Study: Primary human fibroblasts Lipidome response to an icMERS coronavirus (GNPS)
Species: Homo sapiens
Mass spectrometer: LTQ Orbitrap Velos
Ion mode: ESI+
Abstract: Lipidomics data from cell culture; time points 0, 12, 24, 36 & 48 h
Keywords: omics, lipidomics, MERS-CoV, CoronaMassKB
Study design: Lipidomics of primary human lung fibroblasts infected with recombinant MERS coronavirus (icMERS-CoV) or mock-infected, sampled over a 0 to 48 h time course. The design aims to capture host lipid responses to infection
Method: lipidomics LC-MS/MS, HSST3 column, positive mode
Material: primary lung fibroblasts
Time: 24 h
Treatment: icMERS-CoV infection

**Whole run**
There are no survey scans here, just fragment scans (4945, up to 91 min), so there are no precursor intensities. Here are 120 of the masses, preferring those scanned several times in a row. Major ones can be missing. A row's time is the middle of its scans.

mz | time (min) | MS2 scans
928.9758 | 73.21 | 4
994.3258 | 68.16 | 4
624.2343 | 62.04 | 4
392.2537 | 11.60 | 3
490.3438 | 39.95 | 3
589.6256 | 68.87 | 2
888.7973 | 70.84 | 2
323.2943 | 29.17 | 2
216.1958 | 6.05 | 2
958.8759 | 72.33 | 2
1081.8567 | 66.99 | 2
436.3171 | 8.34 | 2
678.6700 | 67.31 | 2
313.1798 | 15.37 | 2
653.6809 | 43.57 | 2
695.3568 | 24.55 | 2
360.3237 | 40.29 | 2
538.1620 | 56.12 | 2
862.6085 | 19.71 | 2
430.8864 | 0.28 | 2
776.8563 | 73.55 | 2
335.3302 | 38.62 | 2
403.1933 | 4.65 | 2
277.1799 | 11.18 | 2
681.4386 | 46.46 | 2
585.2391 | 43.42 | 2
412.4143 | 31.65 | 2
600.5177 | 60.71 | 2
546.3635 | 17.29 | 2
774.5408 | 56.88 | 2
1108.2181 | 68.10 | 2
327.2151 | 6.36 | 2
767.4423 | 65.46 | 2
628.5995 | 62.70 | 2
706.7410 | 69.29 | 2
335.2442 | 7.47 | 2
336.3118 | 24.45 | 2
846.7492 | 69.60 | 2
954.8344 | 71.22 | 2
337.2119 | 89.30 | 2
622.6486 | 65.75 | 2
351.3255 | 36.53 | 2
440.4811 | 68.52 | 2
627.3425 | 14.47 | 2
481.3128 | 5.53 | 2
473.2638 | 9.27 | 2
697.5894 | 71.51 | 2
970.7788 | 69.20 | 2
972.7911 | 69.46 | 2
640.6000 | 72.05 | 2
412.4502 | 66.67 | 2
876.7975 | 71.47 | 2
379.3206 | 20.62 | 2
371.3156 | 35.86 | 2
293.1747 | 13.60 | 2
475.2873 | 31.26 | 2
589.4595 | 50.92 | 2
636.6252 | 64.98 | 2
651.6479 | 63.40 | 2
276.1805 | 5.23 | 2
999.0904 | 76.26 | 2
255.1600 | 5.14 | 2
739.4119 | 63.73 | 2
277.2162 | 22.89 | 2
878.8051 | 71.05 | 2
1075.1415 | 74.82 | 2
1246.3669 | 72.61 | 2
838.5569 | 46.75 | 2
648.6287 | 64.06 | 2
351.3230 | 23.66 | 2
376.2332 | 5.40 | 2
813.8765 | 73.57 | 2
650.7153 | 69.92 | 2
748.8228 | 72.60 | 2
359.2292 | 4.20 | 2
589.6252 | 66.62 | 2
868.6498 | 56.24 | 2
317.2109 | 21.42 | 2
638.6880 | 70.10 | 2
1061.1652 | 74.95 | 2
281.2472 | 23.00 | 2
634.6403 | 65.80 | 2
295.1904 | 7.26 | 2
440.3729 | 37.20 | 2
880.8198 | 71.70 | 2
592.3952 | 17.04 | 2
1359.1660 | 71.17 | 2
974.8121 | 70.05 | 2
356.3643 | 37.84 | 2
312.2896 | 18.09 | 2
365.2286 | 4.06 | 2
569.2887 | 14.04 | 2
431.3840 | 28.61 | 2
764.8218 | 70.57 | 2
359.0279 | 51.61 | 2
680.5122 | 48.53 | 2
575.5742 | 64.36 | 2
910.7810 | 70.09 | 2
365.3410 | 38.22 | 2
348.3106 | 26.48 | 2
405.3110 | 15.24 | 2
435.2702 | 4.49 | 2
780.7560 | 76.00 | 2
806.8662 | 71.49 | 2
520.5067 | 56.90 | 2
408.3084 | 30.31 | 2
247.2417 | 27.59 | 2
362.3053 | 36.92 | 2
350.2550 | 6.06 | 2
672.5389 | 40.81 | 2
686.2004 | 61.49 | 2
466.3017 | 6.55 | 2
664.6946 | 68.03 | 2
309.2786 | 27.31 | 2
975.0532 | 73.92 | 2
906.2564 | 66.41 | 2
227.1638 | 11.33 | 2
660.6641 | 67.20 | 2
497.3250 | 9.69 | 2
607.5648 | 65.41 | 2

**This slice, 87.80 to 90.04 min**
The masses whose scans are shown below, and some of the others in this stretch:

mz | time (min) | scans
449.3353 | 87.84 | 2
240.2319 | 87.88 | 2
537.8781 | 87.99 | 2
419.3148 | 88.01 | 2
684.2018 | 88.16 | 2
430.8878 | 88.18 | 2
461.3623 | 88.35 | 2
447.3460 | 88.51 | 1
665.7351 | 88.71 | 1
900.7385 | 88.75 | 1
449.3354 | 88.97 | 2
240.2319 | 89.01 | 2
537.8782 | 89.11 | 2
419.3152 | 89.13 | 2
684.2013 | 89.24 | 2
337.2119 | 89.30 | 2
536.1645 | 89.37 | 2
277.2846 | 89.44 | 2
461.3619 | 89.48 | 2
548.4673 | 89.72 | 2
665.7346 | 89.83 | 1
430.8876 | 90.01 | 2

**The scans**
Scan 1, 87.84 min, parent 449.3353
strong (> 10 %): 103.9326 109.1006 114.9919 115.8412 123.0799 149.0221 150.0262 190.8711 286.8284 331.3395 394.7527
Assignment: Best ion formula, uncertain: C26H45N2O4+.

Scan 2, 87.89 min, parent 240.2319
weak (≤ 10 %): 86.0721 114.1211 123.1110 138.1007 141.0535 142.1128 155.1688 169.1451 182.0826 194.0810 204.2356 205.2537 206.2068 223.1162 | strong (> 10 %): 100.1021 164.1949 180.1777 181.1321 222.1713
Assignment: Best ion formula, uncertain: C15H30NO+. This scan alone may not settle the call. Some main peaks are unassigned, so the spectrum may be mixed.

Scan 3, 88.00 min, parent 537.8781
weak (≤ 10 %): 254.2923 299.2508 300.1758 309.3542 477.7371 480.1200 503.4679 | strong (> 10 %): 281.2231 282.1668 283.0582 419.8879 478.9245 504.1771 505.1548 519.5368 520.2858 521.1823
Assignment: Reads as inorganic or metal-containing ion. This scan alone may not settle the call. (p = 0.78)

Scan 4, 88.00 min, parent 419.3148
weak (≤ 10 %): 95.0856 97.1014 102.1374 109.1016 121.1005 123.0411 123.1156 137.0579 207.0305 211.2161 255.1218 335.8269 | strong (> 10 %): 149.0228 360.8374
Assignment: Likely formula C26H42O4 ([M+H]+, ion C26H43O4+). Some main peaks are unassigned, so the spectrum may be mixed.

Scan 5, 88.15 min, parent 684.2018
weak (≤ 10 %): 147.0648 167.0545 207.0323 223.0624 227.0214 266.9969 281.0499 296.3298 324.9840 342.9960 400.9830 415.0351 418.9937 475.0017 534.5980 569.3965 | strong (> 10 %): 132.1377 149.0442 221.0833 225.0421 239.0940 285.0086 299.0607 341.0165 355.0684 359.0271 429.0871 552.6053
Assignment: Reads as siloxane background ion. (p = 0.95)

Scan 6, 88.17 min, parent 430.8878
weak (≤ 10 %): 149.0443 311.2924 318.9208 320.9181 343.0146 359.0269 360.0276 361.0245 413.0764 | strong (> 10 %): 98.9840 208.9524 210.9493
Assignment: Reads as inorganic or metal-containing ion. (p = 0.80)

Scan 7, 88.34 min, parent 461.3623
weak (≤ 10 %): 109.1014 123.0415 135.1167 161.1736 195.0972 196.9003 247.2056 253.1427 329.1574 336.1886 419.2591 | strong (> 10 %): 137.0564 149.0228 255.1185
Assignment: Best ion formula, uncertain: C29H49O4+. This scan alone may not settle the call. (p = 0.72).
Chance of each structure for C29H48O4 [M+H]+:
  1-O-decyl 2-O-undecyl benzene-1,2-dicarboxylate, CCCCCCCCCCCOC(=O)c1ccccc1C(=O)OCCCCCCCCCC (0.13)
  1-O-decyl 2-O-(9-methyldecyl) benzene-1,2-dicarboxylate, CCCCCCCCCCOC(=O)c1ccccc1C(=O)OCCCCCCCCC(C)C (0.04)
  1-O-hexadecyl 2-O-(3-methylbutyl) benzene-1,2-dicarboxylate, CCCCCCCCCCCCCCCCOC(=O)c1ccccc1C(=O)OCCC(C)C (0.03)
  other (0.80)
Fragment ions:
  m/z 109.1014 C8H13+
  m/z 135.1167 C10H15+
  m/z 149.0228 C8H5O3+
  m/z 247.2056 C17H27O+
  m/z 253.1427 C14H21O4+

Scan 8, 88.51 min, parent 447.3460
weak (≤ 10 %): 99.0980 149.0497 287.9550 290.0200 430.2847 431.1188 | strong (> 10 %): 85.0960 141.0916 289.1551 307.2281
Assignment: Best ion formula, uncertain: C28H47O4+. Some main peaks are unassigned, so the spectrum may be mixed.

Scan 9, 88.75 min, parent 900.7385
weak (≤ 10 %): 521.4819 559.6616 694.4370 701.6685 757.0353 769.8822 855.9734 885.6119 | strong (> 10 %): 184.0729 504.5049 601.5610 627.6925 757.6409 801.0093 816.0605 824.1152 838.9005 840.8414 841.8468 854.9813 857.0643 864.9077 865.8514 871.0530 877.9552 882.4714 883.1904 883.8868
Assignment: Level 3: PC 44:1 | C52H102NO8P | [M+H]+. Sum composition; the individual chains are not resolved.
Fragment ions:
  m/z 184.0729 C5H15NO4P+

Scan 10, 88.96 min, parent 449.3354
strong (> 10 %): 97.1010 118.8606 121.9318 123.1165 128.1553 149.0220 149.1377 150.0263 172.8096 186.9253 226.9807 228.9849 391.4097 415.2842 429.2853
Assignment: Best ion formula, uncertain: C26H45N2O4+.

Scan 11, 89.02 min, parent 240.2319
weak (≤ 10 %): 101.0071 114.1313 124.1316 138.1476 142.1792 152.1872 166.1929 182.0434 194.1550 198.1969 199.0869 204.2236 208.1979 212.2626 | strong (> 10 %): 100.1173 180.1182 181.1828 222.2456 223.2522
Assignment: Best ion formula, uncertain: C15H30NO+. (p = 0.66)

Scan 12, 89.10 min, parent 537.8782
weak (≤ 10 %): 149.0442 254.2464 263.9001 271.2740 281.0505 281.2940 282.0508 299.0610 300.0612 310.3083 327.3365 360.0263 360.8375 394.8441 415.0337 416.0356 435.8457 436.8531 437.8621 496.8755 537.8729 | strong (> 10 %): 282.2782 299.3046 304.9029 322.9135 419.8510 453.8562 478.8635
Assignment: Reads as inorganic or metal-containing ion. (p = 0.80)

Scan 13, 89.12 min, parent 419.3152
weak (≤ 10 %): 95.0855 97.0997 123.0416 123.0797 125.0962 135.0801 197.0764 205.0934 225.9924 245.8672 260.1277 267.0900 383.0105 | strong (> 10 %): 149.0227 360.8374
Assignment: Best ion formula, uncertain: C26H43O4+. This scan alone may not settle the call. Some main peaks are unassigned, so the spectrum may be mixed.

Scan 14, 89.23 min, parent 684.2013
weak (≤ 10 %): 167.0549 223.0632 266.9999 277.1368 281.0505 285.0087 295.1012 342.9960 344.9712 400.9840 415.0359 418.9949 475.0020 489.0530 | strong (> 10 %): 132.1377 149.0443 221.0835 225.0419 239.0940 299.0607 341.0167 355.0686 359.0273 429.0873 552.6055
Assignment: Reads as siloxane background ion. (p = 0.95)

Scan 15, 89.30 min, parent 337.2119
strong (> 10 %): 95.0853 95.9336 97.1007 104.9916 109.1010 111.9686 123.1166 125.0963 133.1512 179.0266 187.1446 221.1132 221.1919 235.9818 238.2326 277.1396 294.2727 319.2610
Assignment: By mass alone: 123.1166 C9H15+, 109.1010 C8H13+, 97.1007 C7H13+, 95.0853 C7H11+.

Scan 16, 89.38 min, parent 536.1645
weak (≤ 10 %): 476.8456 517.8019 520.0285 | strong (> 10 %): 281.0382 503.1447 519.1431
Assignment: Reads as siloxane background ion. This scan alone may not settle the call. (p = 0.93)

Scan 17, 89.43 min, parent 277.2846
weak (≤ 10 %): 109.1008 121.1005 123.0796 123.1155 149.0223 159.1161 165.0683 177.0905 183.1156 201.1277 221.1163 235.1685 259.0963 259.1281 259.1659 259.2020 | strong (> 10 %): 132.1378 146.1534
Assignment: By mass alone: 146.1534 C8H20NO+, 132.1378 C7H18NO+.

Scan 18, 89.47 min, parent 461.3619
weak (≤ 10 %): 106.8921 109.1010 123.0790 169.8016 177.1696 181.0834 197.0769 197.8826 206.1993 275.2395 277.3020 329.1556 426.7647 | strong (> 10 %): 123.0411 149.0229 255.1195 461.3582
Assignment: Likely formula C29H48O4 ([M+H]+, ion C29H49O4+). (p = 0.74). Likely class: Benzene and substituted derivatives. This scan alone may not settle the call.
Chance of each structure for C29H48O4 [M+H]+:
  1-O-decyl 2-O-undecyl benzene-1,2-dicarboxylate, CCCCCCCCCCCOC(=O)c1ccccc1C(=O)OCCCCCCCCCC (0.09)
  2-henicosoxycarbonylbenzoic acid, CCCCCCCCCCCCCCCCCCCCCOC(=O)c1ccccc1C(=O)O (0.05)
  other (0.86)
Fragment ions:
  m/z 109.1010 C8H13+
  m/z 123.0790 C8H11O+
  m/z 149.0229 C8H5O3+
  m/z 461.3582 C29H49O4+ (precursor)

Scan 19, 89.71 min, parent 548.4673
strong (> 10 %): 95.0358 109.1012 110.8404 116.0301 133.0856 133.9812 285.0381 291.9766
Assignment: Best ion formula, uncertain: C34H62NO4+. This scan alone may not settle the call.

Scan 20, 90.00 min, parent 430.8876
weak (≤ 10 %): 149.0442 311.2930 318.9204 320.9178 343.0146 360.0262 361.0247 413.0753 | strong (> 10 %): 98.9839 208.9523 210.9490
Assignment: Reads as inorganic or metal-containing ion. (p = 0.80)

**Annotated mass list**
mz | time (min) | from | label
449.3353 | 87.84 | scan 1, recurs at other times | tentatively C26H45N2O4+ (perhaps background, or a peak's tail)
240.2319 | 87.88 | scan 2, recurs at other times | tentatively C15H30NO+ (the spectrum may be mixed) (perhaps background, or a peak's tail)
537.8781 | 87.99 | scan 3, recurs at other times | probably an inorganic or metal-containing ion (perhaps background, or a peak's tail)
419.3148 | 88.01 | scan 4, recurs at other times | probably C26H42O4 [M+H]+ (the spectrum may be mixed) (perhaps background, or a peak's tail)
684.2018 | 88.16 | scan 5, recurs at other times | probably a siloxane background ion (perhaps background, or a peak's tail)
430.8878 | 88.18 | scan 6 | probably an inorganic or metal-containing ion
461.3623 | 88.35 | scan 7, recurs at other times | tentatively C29H49O4+ (perhaps background, or a peak's tail)
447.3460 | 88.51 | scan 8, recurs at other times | tentatively C28H47O4+ (the spectrum may be mixed) (perhaps background, or a peak's tail)
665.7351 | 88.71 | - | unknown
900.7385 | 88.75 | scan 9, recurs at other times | PC 44:1, C52H102NO8P [M+H]+ (perhaps background, or a peak's tail)
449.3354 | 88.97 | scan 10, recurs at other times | tentatively C26H45N2O4+ (perhaps background, or a peak's tail)
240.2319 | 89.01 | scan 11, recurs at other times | tentatively C15H30NO+ (perhaps background, or a peak's tail)
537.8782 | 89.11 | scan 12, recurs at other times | probably an inorganic or metal-containing ion (perhaps background, or a peak's tail)
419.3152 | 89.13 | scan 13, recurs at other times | tentatively C26H43O4+ (the spectrum may be mixed) (perhaps background, or a peak's tail)
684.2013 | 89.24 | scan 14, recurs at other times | probably a siloxane background ion (perhaps background, or a peak's tail)
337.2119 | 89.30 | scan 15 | unknown
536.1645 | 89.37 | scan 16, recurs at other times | probably a siloxane background ion (perhaps background, or a peak's tail)
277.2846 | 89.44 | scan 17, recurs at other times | unknown (perhaps background, or a peak's tail)
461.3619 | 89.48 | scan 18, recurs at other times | probably C29H48O4 [M+H]+ (perhaps background, or a peak's tail)
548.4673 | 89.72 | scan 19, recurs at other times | tentatively C34H62NO4+ (perhaps background, or a peak's tail)
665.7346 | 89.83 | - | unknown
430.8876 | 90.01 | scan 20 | probably an inorganic or metal-containing ion